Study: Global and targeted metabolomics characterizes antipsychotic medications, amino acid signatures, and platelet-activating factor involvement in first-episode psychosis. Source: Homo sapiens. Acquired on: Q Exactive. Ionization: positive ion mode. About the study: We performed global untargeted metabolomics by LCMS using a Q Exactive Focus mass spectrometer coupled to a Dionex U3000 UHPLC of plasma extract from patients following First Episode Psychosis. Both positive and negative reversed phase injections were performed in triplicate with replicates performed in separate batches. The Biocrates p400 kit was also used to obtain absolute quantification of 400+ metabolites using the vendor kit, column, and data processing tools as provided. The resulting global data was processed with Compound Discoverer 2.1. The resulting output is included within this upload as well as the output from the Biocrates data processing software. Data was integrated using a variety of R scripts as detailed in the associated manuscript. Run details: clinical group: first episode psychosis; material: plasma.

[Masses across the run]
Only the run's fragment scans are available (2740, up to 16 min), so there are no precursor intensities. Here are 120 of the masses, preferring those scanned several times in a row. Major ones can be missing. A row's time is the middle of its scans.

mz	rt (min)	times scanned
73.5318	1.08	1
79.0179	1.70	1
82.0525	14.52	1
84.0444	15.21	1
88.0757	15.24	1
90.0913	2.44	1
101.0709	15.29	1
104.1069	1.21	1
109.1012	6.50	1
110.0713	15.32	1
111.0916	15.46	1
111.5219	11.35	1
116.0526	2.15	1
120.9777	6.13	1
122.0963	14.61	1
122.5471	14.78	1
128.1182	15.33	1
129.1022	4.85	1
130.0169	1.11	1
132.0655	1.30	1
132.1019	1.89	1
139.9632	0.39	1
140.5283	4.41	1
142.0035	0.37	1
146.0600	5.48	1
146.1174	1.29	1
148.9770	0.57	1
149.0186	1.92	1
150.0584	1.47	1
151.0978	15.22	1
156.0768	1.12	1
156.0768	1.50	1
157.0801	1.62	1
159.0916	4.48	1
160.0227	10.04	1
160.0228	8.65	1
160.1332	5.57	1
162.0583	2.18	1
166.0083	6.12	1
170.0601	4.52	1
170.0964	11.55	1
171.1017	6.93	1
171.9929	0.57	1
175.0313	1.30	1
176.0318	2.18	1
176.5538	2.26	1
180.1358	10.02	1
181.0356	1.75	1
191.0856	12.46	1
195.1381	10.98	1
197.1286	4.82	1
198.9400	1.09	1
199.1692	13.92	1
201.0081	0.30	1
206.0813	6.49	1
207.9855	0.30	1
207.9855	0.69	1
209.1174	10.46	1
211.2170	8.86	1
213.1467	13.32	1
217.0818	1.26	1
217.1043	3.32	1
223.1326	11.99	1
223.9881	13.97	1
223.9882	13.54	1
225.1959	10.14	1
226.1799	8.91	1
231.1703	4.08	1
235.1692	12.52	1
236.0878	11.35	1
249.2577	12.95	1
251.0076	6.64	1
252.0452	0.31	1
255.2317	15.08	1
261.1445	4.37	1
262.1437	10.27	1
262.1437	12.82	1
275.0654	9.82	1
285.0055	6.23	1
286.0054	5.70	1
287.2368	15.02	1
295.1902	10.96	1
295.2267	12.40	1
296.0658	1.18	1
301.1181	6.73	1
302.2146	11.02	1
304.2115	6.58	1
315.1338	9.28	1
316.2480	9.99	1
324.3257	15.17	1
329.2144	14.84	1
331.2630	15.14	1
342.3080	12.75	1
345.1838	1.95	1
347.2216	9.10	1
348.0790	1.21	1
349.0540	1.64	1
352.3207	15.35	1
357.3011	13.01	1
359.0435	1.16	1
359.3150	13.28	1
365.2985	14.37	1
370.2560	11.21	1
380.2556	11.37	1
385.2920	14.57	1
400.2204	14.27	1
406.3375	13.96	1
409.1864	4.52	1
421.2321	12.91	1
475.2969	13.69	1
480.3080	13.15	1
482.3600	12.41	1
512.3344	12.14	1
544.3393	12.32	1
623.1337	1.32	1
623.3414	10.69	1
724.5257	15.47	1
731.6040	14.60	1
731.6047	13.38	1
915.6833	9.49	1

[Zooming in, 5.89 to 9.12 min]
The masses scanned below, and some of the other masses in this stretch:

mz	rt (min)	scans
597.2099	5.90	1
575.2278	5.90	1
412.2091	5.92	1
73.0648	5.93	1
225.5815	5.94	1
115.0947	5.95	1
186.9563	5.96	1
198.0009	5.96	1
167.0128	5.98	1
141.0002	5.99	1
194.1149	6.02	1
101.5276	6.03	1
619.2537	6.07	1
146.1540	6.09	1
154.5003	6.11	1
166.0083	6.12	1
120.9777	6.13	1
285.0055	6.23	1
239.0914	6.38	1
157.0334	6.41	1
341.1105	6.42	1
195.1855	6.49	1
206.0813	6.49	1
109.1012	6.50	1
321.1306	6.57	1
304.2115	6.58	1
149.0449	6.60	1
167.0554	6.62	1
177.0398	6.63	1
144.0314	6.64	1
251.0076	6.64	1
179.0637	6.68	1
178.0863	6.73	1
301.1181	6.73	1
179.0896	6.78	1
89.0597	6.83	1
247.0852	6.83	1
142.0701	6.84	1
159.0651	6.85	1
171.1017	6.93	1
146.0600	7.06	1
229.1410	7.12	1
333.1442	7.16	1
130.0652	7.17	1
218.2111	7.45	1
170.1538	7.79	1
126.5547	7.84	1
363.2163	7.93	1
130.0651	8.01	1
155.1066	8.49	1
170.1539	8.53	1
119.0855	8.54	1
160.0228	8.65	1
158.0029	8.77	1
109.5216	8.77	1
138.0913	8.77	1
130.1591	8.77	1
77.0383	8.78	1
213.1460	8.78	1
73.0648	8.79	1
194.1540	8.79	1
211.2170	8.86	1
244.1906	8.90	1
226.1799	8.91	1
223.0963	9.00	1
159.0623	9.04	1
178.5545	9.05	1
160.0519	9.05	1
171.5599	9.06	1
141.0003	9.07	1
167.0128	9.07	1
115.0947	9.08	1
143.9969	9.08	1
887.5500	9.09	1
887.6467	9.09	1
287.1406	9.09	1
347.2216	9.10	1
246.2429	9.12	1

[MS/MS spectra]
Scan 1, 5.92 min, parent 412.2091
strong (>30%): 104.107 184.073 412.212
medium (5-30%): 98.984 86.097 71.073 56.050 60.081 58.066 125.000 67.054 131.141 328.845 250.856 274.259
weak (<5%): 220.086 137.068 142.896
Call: Tentatively the lipid LPC 9:1;O (C17H34NO8P, [M+H]+).
Peak assignments: m/z 56.050 C3H6N+ | m/z 58.066 C3H8N+ | m/z 60.081 C3H10N+ | m/z 67.054 C5H7+ | m/z 86.097 C5H12N+ | m/z 98.984 H4O4P+ | m/z 104.107 C5H14NO+ | m/z 125.000 C2H6O4P+ | m/z 184.073 C5H15NO4P+ | m/z 412.212 C17H35NO8P+ precursor

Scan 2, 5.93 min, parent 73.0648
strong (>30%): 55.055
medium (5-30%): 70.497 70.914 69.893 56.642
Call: C4H9O+; most likely C4H8O as [M+H]+. No structure assigned.
Candidates for C4H8O [M+H]+, with the chance of each: 2-methylpropanal, CC(C)C=O, p=0.31 | Butanone, CCC(C)=O, p=0.13 | Butanal, CCCC=O, p=0.09 | none of these, p=0.47
Peak assignments: m/z 55.055 C4H7+ (H2O lost)

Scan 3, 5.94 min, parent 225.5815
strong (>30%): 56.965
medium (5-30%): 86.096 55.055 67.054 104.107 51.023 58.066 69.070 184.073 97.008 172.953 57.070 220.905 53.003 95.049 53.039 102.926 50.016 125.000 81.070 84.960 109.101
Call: Not annotated.

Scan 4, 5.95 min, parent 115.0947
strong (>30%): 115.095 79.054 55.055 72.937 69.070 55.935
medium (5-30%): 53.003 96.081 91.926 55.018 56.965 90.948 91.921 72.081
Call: [M+H]+ of C6H11NO; best candidate, uncertain: Caprolactam, OC1=NCCCCC1. What was isolated is the M+1 isotope of that ion.

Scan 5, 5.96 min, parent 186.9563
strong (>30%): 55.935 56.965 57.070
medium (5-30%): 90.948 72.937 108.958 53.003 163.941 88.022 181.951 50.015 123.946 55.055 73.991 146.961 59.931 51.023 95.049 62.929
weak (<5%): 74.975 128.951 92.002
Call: Likely inorganic or metal-containing ion.

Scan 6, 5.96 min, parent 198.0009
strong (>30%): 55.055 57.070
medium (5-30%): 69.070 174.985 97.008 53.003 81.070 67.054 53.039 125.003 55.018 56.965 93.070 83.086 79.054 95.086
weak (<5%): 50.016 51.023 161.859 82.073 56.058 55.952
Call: Not annotated.

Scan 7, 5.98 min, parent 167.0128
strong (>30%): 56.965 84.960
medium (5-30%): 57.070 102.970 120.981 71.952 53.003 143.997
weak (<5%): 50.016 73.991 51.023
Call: Likely inorganic or metal-containing ion.

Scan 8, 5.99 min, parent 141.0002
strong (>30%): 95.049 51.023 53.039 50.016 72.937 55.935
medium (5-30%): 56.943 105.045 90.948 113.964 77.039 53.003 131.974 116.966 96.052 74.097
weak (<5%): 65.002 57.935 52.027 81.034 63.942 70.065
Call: Composition C6H5O2S+; not identified further. Some main peaks are unassigned, so the spectrum may be mixed.

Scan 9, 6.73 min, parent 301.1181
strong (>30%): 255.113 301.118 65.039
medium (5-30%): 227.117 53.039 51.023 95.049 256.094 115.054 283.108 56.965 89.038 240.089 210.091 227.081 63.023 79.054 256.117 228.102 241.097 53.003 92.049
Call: C16H17N2O4+; most likely C16H16N2O4 as [M+H]+. No structure assigned.
Peak assignments: m/z 51.023 C4H3+ | m/z 53.003 C3HO+ | m/z 53.039 C4H5+ | m/z 63.023 C5H3+ | m/z 65.039 C5H5+ | m/z 79.054 C6H7+ | m/z 89.038 C7H5+ | m/z 92.049 C6H6N+ | m/z 95.049 C6H7O+ | m/z 115.054 C9H7+ | m/z 210.091 C14H12NO+ (C2H5NO3 lost) | m/z 227.081 C13H11N2O2+ (C3H6O2 lost) | m/z 227.117 C14H15N2O+ (C2H2O3 lost) | m/z 228.102 C14H14NO2+ (C2H3NO2 lost) | m/z 240.089 C14H12N2O2+• | m/z 241.097 C14H13N2O2+ (C2H4O2 lost) | m/z 255.113 C15H15N2O2+ (CH2O2 lost) | m/z 283.108 C16H15N2O3+ (H2O lost) | m/z 301.118 C16H17N2O4+ precursor

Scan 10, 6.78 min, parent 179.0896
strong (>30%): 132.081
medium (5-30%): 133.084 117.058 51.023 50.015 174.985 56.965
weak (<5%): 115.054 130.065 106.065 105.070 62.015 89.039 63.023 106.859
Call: C10H12NO2+; most likely C10H11NO2 as [M+H]+. No structure assigned. What was isolated is the M+1 isotope of that ion.

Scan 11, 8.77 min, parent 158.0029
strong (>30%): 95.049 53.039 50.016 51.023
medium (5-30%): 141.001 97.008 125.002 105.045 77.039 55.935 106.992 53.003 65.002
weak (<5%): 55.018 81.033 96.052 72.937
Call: Not annotated.

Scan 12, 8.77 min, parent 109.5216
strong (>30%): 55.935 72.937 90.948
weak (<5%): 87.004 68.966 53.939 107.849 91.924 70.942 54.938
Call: Likely inorganic or metal-containing ion.

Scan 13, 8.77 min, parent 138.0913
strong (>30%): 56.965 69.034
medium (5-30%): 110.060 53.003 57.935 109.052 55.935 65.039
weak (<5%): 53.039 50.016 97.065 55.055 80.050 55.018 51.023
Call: Composition C8H12NO+; not identified further. Some main peaks are unassigned, so the spectrum may be mixed.

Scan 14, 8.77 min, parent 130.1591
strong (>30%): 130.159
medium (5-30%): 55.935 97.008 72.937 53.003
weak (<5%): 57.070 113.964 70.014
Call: Tentative composition C8H20N+.

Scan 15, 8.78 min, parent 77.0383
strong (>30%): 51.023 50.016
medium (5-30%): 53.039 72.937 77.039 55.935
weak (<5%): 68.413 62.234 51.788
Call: Tentative composition C6H5+.
Candidates for C6H6O [M+H-H2O]+, with the chance of each: Phenol, Oc1ccccc1, p=0.40 | none of these, p=0.60
Peak assignments: m/z 50.016 C4H2+• | m/z 51.023 C4H3+ (C2H2 lost) | m/z 77.039 C6H5+ precursor

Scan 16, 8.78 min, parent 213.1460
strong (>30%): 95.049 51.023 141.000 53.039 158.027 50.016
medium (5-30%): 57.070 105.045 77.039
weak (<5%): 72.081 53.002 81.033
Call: Low-mass fragments fit 57.070 C4H9+.

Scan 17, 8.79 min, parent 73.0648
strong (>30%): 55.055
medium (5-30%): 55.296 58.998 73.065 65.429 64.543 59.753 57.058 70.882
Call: C4H9O+; most likely C4H8O as [M+H]+. No structure assigned.
Candidates for C4H8O [M+H]+, with the chance of each: Butanone, CCC(C)=O, p=0.24 | 2-methylpropanal, CC(C)C=O, p=0.09 | 3-Buten-1-ol, C=CCCO, p=0.07 | Cyclobutanol, OC1CCC1, p=0.05 | none of these, p=0.55
Peak assignments: m/z 55.055 C4H7+ (H2O lost) | m/z 73.065 C4H9O+ precursor

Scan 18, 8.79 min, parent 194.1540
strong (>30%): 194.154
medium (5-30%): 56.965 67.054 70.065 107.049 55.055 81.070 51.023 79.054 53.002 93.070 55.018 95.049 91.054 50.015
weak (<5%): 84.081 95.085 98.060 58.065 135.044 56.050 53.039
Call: Tentative composition C12H20NO+.
Peak assignments: m/z 50.015 C4H2+• | m/z 51.023 C4H3+ | m/z 53.002 C3HO+ | m/z 53.039 C4H5+ | m/z 55.018 C3H3O+ | m/z 55.055 C4H7+ | m/z 56.050 C3H6N+ | m/z 58.065 C3H8N+ | m/z 67.054 C5H7+ | m/z 70.065 C4H8N+ | m/z 79.054 C6H7+ | m/z 81.070 C6H9+ | m/z 84.081 C5H10N+ | m/z 91.054 C7H7+ | m/z 93.070 C7H9+ | m/z 95.049 C6H7O+ (C6H13N lost) | m/z 95.085 C7H11+ (C5H9NO lost) | m/z 98.060 C5H8NO+ (C7H12 lost) | m/z 107.049 C7H7O+ (C5H13N lost) | m/z 194.154 C12H20NO+ precursor

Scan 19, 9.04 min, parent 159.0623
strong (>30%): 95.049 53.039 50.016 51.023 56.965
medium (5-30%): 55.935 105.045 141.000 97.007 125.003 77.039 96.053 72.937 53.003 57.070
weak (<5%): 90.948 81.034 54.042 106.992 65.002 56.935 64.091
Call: Low-mass fragments fit 105.045 C6H5N2+, 57.070 C4H9+.

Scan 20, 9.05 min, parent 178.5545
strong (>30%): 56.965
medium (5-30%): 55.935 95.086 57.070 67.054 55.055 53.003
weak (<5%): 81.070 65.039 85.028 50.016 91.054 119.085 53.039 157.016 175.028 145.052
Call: Unknown.

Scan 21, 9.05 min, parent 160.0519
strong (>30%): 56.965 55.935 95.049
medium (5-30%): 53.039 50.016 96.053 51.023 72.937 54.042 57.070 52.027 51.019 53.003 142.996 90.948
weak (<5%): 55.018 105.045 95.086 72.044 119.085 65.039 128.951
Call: Tentative composition C8H11KN+. This ion alone may not settle the call. Some main peaks are unassigned, so the spectrum may be mixed.

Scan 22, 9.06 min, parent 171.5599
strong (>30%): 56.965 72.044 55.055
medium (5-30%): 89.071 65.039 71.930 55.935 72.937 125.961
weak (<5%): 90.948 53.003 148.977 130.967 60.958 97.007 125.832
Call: Unassigned.

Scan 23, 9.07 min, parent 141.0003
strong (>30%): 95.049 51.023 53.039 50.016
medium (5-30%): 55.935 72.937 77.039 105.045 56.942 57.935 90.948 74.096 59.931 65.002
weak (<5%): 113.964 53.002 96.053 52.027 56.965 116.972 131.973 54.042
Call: Composition C6H5O2S+; not identified further. Class: Benzene and substituted derivatives.
Peak assignments: m/z 50.016 C4H2+• | m/z 51.023 C4H3+ (C2H2O2S lost) | m/z 53.002 C3HO+ (C3H4OS lost) | m/z 53.039 C4H5+ (C2O2S lost) | m/z 65.002 C4HO+ (C2H4OS lost) | m/z 77.039 C6H5+ (O2S lost)

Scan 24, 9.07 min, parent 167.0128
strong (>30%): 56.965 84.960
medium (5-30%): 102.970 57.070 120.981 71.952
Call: Likely inorganic or metal-containing ion.

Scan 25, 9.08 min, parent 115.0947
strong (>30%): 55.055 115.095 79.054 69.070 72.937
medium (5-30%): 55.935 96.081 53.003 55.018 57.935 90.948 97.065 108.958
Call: [M+H]+ of C6H11NO; best candidate, uncertain: Caprolactam, OC1=NCCCCC1. What was isolated is the M+1 isotope of that ion.

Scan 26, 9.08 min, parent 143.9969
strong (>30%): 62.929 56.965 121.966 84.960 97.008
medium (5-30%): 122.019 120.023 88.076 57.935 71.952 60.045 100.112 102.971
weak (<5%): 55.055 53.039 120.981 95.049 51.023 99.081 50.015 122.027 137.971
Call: Likely inorganic or metal-containing ion.

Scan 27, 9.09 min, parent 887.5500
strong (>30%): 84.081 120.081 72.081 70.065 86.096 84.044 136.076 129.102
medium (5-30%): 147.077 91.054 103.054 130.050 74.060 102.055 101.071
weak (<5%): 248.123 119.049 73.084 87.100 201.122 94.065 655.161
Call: Low-mass fragments fit 136.076 C8H10NO+, 130.050 C5H8NO3+, 129.102 C6H13N2O+, 120.081 C8H10N+, 103.054 C8H7+, 102.055 C4H8NO2+, 101.071 C4H9N2O+, 91.054 C7H7+, 86.096 C5H12N+, 84.081 C5H10N+, 84.044 C4H6NO+, 74.060 C3H8NO+, 72.081 C4H10N+, 70.065 C4H8N+.

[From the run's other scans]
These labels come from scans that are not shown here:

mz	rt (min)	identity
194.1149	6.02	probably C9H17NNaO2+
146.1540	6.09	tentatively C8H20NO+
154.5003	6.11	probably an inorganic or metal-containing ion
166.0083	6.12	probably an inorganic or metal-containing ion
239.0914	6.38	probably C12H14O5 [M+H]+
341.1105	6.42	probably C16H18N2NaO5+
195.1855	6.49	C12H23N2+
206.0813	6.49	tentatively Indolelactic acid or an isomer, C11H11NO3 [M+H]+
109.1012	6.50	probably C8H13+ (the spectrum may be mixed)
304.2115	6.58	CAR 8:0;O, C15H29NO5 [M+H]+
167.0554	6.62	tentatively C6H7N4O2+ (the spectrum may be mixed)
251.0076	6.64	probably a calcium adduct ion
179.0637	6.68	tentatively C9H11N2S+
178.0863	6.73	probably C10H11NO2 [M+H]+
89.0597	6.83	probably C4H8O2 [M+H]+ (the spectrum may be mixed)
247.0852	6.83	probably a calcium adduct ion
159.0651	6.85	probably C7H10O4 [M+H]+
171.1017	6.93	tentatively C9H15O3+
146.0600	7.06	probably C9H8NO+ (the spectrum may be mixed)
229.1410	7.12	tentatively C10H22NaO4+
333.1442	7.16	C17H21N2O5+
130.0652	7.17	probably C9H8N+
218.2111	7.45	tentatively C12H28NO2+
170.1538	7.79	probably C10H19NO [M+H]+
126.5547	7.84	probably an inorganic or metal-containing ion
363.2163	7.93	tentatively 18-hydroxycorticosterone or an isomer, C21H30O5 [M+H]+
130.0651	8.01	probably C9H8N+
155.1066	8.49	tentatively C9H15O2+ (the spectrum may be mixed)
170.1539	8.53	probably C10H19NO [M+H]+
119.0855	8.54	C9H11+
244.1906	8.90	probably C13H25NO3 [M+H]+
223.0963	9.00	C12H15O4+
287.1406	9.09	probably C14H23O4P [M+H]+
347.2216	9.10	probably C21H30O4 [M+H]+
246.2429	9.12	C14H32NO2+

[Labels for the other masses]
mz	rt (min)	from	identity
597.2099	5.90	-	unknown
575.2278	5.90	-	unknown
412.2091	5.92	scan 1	tentatively LPC 9:1;O, C17H34NO8P [M+H]+
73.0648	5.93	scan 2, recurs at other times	probably C4H8O [M+H]+ (perhaps background, or a peak's tail)
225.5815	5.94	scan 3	unknown
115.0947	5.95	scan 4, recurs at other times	perhaps an isotope peak of C6H12NO+ (perhaps background, or a peak's tail)
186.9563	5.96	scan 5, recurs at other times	probably an inorganic or metal-containing ion (perhaps background, or a peak's tail)
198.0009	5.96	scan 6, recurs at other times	unknown (perhaps background, or a peak's tail)
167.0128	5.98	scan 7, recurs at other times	probably an inorganic or metal-containing ion (perhaps background, or a peak's tail)
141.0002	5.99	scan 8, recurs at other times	probably C6H5O2S+ (the spectrum may be mixed) (perhaps background, or a peak's tail)
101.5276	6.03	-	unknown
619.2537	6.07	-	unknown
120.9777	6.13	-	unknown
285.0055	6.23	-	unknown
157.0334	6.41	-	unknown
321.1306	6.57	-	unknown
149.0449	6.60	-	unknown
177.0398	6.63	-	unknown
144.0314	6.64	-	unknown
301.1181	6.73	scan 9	probably C16H16N2O4 [M+H]+
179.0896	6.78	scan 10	perhaps an isotope peak of C10H12NO2+
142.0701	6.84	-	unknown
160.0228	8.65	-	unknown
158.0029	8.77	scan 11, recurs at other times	unknown (perhaps background, or a peak's tail)
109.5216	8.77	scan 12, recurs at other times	probably an inorganic or metal-containing ion (perhaps background, or a peak's tail)
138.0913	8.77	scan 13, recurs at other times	probably C8H12NO+ (the spectrum may be mixed) (perhaps background, or a peak's tail)
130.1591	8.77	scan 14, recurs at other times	tentatively C8H20N+ (perhaps background, or a peak's tail)
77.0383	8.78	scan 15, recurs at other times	tentatively C6H5+ (perhaps background, or a peak's tail)
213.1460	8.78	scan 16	unknown
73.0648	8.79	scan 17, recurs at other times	probably C4H8O [M+H]+ (perhaps background, or a peak's tail)
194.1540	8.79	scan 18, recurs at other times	tentatively C12H20NO+ (perhaps background, or a peak's tail)
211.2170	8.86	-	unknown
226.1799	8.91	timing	probably [M+H-H2O]+ of the molecule that gives 244.1906 (C13H25NO3)
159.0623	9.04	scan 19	unknown
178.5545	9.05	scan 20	unknown
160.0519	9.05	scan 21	tentatively C8H11KN+ (the spectrum may be mixed)
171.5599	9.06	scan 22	unknown
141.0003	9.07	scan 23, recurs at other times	C6H5O2S+ (perhaps background, or a peak's tail)
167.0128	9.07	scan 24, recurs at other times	probably an inorganic or metal-containing ion (perhaps background, or a peak's tail)
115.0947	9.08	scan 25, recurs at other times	perhaps an isotope peak of C6H12NO+ (perhaps background, or a peak's tail)
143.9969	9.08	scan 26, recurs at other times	probably an inorganic or metal-containing ion (perhaps background, or a peak's tail)
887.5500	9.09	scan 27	unknown
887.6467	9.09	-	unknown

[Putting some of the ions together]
- At 8.90 min, 2 masses probably come from one molecule, C13H25NO3: 244.1906 [M+H]+ and 226.1799 [M+H-H2O]+.